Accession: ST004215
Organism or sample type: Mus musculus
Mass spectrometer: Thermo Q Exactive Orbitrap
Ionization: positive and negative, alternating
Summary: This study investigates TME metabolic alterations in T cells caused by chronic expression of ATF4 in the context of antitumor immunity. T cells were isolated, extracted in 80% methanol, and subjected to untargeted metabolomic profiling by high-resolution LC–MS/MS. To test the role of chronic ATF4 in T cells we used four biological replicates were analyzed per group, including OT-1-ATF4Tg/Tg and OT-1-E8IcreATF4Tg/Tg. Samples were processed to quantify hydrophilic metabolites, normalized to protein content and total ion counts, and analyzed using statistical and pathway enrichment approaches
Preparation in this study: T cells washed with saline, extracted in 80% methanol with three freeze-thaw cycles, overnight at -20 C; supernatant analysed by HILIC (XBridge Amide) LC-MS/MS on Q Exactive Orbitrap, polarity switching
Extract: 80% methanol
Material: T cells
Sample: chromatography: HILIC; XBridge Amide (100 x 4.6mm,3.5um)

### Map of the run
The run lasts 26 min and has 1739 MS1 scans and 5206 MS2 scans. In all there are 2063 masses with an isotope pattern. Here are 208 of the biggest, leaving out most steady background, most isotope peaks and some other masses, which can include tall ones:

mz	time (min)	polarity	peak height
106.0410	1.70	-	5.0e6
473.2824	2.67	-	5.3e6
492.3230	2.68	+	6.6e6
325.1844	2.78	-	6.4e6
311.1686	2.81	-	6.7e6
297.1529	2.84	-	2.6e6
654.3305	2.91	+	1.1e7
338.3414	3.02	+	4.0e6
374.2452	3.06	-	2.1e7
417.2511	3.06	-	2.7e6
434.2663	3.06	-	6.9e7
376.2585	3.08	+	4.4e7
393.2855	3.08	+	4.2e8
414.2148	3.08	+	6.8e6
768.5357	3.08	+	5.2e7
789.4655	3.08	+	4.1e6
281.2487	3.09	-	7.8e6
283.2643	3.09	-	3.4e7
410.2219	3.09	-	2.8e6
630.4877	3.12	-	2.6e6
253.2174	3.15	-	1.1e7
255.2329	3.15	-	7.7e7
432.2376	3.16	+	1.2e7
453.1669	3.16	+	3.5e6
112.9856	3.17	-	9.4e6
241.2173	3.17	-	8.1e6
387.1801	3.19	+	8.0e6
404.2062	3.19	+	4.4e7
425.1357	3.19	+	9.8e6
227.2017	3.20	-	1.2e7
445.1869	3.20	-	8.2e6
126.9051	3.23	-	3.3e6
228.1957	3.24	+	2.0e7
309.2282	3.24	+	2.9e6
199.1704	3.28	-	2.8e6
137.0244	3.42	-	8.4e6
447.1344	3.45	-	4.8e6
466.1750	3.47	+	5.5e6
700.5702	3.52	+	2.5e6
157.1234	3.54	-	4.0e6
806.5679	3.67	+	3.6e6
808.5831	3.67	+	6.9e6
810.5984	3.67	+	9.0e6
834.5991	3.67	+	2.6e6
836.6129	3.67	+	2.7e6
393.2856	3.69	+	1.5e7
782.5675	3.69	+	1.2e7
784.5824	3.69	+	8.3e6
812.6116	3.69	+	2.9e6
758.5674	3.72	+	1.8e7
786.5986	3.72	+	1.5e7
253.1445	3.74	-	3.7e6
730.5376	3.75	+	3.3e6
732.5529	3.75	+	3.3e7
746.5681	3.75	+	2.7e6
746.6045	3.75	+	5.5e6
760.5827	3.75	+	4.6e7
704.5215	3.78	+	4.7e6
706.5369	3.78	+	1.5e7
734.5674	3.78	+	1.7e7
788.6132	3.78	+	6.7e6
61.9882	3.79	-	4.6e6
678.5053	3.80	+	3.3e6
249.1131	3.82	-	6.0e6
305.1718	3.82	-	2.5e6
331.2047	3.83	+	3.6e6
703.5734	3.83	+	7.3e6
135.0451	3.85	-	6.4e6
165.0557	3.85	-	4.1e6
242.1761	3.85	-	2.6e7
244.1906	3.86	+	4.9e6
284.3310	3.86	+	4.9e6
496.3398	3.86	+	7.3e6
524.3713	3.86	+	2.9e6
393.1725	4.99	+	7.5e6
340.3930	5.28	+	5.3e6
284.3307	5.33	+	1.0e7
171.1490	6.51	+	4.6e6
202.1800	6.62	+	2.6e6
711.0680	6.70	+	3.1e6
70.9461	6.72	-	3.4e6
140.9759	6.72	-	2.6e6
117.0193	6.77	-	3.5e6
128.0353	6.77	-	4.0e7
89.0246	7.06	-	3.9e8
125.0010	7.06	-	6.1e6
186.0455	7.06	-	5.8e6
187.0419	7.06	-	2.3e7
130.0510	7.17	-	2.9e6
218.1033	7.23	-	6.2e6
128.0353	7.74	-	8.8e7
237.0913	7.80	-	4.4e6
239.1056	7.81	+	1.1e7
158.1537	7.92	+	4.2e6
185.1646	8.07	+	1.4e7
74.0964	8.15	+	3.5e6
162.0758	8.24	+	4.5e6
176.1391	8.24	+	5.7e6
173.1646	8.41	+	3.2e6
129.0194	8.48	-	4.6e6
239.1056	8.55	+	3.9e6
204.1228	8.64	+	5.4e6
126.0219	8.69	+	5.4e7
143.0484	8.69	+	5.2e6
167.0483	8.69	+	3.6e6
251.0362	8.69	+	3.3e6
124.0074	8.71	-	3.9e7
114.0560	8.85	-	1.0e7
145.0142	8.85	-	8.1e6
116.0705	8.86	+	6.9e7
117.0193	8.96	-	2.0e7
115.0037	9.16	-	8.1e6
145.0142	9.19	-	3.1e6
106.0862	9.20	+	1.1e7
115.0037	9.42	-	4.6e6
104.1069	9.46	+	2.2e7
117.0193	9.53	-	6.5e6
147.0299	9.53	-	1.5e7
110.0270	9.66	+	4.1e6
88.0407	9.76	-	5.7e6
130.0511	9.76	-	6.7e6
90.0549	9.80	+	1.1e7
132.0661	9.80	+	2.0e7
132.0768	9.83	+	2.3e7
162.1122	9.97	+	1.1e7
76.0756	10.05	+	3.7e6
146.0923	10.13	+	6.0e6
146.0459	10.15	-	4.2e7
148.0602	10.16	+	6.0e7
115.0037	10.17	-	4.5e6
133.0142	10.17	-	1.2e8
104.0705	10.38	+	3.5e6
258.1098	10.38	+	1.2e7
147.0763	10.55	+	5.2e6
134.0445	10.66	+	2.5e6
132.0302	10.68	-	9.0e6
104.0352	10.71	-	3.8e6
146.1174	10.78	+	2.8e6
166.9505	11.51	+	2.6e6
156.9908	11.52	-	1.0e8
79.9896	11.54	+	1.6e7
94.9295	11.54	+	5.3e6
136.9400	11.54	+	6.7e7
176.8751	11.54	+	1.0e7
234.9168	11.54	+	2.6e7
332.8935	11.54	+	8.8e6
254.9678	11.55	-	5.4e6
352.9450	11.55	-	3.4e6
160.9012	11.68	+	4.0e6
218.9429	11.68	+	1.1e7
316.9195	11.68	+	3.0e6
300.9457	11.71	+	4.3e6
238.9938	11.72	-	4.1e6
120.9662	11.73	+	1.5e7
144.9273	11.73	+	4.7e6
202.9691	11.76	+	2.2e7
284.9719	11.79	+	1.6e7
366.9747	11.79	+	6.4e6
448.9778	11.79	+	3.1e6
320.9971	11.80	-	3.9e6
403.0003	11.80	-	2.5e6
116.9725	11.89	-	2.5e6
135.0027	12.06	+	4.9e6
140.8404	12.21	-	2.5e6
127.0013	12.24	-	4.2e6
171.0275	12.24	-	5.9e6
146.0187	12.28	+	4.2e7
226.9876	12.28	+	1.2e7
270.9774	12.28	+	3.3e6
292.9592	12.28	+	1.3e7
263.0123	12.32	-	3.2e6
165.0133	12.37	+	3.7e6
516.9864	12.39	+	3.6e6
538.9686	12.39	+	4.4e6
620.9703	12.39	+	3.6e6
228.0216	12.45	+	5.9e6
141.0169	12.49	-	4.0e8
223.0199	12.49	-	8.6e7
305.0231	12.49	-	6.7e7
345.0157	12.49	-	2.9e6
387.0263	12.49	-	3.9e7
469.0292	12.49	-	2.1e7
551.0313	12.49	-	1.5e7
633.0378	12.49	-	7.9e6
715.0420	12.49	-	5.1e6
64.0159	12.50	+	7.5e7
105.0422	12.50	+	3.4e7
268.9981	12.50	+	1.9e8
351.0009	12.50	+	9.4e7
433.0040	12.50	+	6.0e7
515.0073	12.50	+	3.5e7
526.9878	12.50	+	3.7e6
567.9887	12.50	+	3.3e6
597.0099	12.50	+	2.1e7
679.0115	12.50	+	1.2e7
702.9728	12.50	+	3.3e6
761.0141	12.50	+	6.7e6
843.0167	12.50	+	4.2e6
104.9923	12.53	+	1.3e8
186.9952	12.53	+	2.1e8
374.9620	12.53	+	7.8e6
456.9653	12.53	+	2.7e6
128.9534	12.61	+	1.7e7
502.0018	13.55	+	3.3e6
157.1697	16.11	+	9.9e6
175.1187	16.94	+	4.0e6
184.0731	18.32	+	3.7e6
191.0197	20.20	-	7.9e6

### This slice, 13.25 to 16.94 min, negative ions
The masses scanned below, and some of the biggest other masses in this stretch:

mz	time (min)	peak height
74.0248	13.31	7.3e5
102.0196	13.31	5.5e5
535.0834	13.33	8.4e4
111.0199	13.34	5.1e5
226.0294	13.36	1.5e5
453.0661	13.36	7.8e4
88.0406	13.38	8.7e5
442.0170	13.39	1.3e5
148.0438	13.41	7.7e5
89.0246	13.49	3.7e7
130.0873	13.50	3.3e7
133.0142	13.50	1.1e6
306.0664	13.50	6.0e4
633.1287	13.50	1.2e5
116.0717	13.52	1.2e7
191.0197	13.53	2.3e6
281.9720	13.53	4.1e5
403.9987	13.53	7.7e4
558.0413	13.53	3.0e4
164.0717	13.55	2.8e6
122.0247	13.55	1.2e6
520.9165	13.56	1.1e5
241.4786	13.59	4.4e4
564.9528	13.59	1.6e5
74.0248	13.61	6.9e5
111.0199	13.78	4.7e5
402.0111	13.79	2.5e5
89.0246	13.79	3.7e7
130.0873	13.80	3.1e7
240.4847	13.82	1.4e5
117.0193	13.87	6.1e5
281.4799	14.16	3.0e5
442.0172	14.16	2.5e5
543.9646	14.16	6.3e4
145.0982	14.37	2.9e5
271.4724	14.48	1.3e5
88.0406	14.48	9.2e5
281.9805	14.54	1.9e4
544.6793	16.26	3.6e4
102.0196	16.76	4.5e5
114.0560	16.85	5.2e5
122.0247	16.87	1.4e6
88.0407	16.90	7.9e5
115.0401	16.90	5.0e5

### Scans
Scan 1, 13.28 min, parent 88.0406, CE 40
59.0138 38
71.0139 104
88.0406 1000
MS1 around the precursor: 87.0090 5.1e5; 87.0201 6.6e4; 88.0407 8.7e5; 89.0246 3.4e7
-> Neutral losses: NH3 to 71.0139. [M-H]- of C3H7NO2; a weak lead is Alanine, CC(N)C(=O)O or something close to it. Estimated probability 0.53. Likely class: Carboxylic acids and derivatives.
Structure candidates for C3H7NO2 [M-H]-, most likely first: Alanine, CC(N)C(=O)O: 41%; beta-Alanine, NCCC(=O)O: 6%; none of these: 53%

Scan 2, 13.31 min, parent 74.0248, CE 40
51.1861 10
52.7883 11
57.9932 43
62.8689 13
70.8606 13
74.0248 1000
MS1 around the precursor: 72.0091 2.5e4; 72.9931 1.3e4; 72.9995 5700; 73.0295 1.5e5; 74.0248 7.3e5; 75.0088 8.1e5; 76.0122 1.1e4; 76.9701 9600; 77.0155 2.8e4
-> The ion is C2H4NO2-. This scan alone may not settle the call.

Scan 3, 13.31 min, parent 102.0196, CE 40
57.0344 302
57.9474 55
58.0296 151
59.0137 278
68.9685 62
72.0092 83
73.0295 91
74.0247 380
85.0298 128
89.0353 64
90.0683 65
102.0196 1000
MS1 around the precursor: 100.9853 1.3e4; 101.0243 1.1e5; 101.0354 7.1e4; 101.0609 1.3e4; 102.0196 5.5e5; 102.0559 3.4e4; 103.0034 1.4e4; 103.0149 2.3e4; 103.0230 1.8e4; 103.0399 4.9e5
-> Neutral losses: CO to 74.0247, CH2O to 72.0092, HNCO to 59.0137, CO2 to 58.0296. [M-H]- of C3H5NO3; best candidate, uncertain: N-formylglycine, O=CNCC(=O)O. Estimated probability 0.69. Likely class: Carboxylic acids and derivatives.
Structure candidates for C3H5NO3 [M-H]-, most likely first: N-formylglycine, O=CNCC(=O)O: 69%; none of these: 31%

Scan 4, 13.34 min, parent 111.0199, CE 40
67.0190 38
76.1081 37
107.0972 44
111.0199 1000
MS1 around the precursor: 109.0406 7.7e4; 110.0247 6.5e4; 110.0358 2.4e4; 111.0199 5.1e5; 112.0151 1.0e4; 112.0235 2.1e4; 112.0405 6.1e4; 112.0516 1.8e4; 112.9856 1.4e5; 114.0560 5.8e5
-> Tentative composition C4H3N2O2-.

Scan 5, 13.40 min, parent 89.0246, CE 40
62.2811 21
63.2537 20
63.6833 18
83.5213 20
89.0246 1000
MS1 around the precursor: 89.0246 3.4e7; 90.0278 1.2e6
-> Tentative composition C3H5O3-. This scan alone may not settle the call.

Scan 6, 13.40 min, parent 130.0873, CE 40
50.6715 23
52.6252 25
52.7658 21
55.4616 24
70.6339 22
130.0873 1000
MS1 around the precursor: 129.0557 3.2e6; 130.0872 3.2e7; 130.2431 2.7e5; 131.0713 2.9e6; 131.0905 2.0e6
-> The ion is C6H12NO2-. This scan alone may not settle the call.

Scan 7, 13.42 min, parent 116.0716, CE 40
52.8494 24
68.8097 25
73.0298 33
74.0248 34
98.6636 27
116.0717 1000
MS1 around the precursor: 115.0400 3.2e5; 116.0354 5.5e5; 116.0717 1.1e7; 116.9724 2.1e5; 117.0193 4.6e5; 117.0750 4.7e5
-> Neutral losses: C3H6 to 74.0248. The ion is C5H10NO2-.

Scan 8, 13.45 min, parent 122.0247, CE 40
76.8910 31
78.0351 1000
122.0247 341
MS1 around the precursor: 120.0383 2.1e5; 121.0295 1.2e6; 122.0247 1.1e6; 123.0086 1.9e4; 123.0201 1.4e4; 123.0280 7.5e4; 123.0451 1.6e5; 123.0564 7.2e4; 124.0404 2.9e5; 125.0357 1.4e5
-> Neutral losses: CO2 to 78.0351. Ion C6H4NO2-, likely [M-H]- of C6H5NO2; structure open. This scan alone may not settle the call. Estimated probability 0.92.
Structure candidates for C6H5NO2 [M-H]-, most likely first: nicotinic acid, O=C(O)c1cccnc1: 32%; Isonicotinic acid, O=C(O)c1ccncc1: 9%; none of these: 59%

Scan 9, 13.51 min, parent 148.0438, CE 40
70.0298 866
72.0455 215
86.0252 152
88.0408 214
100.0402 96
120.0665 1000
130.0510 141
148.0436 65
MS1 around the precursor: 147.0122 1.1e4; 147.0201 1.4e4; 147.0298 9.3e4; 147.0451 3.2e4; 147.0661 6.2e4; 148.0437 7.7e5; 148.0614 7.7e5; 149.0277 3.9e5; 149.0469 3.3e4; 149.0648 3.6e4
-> The ion is C5H10NO2S-. Estimated probability 0.94. Likely class: Carboxylic acids and derivatives. The spectrum may be mixed.

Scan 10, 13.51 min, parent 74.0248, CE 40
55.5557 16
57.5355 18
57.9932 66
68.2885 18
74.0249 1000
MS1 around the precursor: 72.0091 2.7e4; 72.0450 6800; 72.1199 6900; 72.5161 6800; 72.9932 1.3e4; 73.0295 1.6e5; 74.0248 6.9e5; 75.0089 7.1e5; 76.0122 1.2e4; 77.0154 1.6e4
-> [M-H]- of C2H5NO2; best candidate, uncertain: Acetohydroxamic acid, CC(=O)NO. This scan alone may not settle the call. Estimated probability 0.69.
Structure candidates for C2H5NO2 [M-H]-, most likely first: Acetohydroxamic acid, CC(=O)NO: 69%; none of these: 31%

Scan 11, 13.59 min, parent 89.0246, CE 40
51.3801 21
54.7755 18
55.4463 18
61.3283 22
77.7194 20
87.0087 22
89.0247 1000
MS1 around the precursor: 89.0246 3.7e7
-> The ion is C3H5O3-. Possibly formed in the source.

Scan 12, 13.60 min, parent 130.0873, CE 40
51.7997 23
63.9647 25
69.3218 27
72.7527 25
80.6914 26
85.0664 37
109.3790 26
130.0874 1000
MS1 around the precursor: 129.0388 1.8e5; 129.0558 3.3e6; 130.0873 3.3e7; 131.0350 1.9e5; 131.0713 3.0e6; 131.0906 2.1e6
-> Neutral losses: CH3NO to 85.0664. The ion is C6H12NO2-. This scan alone may not settle the call.

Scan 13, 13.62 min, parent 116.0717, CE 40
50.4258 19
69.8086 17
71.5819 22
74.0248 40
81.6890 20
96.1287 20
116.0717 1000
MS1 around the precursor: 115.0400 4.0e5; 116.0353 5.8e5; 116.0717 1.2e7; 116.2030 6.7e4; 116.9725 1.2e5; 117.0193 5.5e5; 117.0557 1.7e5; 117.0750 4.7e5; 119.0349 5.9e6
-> Neutral losses: C3H6 to 74.0248. The ion is C5H10NO2-. This scan alone may not settle the call.

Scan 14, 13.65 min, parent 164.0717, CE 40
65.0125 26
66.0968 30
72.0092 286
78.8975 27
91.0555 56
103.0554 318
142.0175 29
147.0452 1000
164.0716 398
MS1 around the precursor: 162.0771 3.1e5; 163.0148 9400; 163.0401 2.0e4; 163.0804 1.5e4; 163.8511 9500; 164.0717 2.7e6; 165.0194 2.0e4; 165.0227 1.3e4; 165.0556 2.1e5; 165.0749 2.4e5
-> Neutral losses: NH3 to 147.0452. [M-H]- of C9H11NO2, probably Phenylalanine, NC(Cc1ccccc1)C(=O)O. Estimated probability 0.74. Likely class: Carboxylic acids and derivatives.
Structure candidates for C9H11NO2 [M-H]-, most likely first: Phenylalanine, NC(Cc1ccccc1)C(=O)O: 74%; none of these: 26%

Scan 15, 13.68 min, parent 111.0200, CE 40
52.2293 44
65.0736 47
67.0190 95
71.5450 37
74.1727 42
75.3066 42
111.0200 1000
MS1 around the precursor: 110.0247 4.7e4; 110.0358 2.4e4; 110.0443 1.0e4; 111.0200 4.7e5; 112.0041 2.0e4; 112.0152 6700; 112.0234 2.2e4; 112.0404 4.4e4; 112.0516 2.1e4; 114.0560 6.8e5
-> The ion is C4H3N2O2-. This scan alone may not settle the call.

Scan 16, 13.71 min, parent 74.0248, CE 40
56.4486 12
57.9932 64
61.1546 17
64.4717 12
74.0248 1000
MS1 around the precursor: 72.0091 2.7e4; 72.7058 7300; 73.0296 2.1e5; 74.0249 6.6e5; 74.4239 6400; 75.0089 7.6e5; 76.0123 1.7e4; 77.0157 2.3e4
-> The ion is C2H4NO2-. This scan alone may not settle the call. Estimated probability 0.93.
Structure candidates for C2H5NO2 [M-H]-, most likely first: Acetohydroxamic acid, CC(=O)NO: 17%; none of these: 83%

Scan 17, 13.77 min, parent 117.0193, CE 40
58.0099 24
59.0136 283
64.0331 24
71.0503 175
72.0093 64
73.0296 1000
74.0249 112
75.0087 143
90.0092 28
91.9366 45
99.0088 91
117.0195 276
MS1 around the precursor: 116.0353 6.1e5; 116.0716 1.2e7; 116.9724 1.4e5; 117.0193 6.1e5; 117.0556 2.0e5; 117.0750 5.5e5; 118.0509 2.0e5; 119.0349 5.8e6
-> Neutral losses: CO2 to 73.0296. [M-H]- of C4H6O4; best candidate, uncertain: Succinic acid, O=C(O)CCC(=O)O. Estimated probability 0.56. The spectrum may be mixed.
Structure candidates for C4H6O4 [M-H]-, most likely first: Succinic acid, O=C(O)CCC(=O)O: 56%; none of these: 44%

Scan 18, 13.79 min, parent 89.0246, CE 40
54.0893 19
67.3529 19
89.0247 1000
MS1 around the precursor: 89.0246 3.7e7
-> Tentative composition C3H5O3-. Possibly formed in the source.

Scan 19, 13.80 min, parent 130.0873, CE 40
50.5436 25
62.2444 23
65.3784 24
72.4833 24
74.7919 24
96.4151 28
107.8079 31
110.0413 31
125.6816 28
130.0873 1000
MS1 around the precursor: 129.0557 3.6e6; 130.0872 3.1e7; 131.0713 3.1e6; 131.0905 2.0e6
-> The ion is C6H12NO2-. This scan alone may not settle the call.

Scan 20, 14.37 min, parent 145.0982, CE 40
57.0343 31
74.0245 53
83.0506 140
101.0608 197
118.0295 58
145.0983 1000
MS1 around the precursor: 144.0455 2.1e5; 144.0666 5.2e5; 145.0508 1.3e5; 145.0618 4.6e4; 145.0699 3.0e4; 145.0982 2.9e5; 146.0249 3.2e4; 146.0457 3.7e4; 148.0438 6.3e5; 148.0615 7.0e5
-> Ion C6H13N2O2-, likely [M-H]- of C6H14N2O2; structure open. Estimated probability 0.74.

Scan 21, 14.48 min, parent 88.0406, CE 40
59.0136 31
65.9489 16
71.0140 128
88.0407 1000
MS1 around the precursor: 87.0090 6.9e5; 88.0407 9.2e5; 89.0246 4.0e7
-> Neutral losses: NH3 to 71.0140. Tentative composition C3H6NO2-. Estimated probability 0.83.

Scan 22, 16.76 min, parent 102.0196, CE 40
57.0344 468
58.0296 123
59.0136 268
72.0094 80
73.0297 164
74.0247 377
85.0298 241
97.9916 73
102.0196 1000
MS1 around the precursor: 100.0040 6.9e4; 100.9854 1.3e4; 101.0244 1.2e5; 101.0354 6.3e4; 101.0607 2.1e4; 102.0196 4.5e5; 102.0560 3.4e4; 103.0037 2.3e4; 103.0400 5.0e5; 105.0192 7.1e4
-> Neutral losses: CO to 74.0247, CH2O to 72.0094, HNCO to 59.0136, CO2 to 58.0296. The ion is C3H4NO3-.

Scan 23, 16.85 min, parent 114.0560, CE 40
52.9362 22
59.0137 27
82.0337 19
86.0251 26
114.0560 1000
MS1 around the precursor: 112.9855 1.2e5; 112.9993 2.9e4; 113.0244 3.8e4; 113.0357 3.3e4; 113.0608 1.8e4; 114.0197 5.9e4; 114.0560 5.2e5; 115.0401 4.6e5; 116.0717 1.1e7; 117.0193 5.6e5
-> Neutral losses: C2H4 to 86.0251. Ion C5H8NO2-, likely [M-H]- of C5H9NO2; structure open. Estimated probability 0.88.

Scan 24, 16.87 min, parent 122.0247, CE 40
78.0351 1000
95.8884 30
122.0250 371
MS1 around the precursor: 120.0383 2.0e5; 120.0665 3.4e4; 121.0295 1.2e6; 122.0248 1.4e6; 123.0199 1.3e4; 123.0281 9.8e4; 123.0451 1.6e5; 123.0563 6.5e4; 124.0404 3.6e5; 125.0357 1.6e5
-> Neutral losses: CO2 to 78.0351. Ion C6H4NO2-, likely [M-H]- of C6H5NO2; structure open. This scan alone may not settle the call. Estimated probability 0.91.
Structure candidates for C6H5NO2 [M-H]-, most likely first: nicotinic acid, O=C(O)c1cccnc1: 32%; Isonicotinic acid, O=C(O)c1ccncc1: 4%; none of these: 64%

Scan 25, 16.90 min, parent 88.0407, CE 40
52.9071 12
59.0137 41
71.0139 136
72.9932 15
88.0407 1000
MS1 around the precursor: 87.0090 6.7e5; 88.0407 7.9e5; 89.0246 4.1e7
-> Neutral losses: NH3 to 71.0139. Ion C3H6NO2-, likely [M-H]- of C3H7NO2; structure open. Estimated probability 0.79.
Structure candidates for C3H7NO2 [M-H]-, most likely first: Alanine, CC(N)C(=O)O: 27%; beta-Alanine, NCCC(=O)O: 7%; none of these: 66%

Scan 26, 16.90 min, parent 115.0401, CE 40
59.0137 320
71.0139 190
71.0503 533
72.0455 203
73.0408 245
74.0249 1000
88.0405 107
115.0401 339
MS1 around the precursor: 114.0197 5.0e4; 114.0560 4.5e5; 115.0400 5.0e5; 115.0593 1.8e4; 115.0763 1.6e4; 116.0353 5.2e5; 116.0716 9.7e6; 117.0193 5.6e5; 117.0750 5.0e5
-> Neutral losses: CO2 to 71.0503. The ion is C5H7O3-.

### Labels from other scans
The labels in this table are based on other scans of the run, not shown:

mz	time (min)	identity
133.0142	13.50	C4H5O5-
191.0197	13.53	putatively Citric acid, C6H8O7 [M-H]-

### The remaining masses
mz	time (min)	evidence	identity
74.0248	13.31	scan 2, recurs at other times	probably C2H4NO2- (perhaps background, or a peak's tail)
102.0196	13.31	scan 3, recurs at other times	tentatively N-formylglycine, C3H5NO3 [M-H]- (perhaps background, or a peak's tail)
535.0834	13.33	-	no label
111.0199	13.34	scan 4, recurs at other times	tentatively C4H3N2O2- (perhaps background, or a peak's tail)
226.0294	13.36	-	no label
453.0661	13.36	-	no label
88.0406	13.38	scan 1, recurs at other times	tentatively Alanine or an isomer, C3H7NO2 [M-H]- (perhaps background, or a peak's tail)
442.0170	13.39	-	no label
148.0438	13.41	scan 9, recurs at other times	C5H10NO2S- (the spectrum may be mixed) (perhaps background, or a peak's tail)
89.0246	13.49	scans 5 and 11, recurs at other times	tentatively C3H5O3- (perhaps background, or a peak's tail)
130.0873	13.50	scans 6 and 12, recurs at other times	probably C6H12NO2- (perhaps background, or a peak's tail)
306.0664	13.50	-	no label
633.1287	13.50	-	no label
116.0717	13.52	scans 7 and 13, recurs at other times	probably C5H10NO2- (perhaps background, or a peak's tail)
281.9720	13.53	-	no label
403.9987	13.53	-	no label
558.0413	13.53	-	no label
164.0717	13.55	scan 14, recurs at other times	likely Phenylalanine, C9H11NO2 [M-H]- (perhaps background, or a peak's tail)
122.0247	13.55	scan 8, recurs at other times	probably C6H5NO2 [M-H]- (perhaps background, or a peak's tail)
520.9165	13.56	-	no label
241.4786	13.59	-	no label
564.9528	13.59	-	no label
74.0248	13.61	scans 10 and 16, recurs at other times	tentatively Acetohydroxamic acid, C2H5NO2 [M-H]- (perhaps background, or a peak's tail)
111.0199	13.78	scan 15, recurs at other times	probably C4H3N2O2- (perhaps background, or a peak's tail)
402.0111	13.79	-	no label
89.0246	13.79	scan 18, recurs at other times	tentatively C3H5O3- (perhaps background, or a peak's tail)
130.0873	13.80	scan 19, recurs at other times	probably C6H12NO2- (perhaps background, or a peak's tail)
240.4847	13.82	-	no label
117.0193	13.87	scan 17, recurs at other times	tentatively Succinic acid, C4H6O4 [M-H]- (the spectrum may be mixed) (perhaps background, or a peak's tail)
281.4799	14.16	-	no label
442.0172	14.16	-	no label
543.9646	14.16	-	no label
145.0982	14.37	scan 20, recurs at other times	probably C6H14N2O2 [M-H]- (perhaps background, or a peak's tail)
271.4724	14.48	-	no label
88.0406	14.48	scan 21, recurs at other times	tentatively C3H6NO2- (perhaps background, or a peak's tail)
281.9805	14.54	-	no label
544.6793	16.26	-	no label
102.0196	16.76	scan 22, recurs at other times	probably C3H4NO3- (perhaps background, or a peak's tail)
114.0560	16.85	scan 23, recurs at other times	probably C5H9NO2 [M-H]- (perhaps background, or a peak's tail)
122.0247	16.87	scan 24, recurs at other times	probably C6H5NO2 [M-H]- (perhaps background, or a peak's tail)
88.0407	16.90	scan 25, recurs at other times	probably C3H7NO2 [M-H]- (perhaps background, or a peak's tail)
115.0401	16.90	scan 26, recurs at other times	probably C5H7O3- (perhaps background, or a peak's tail)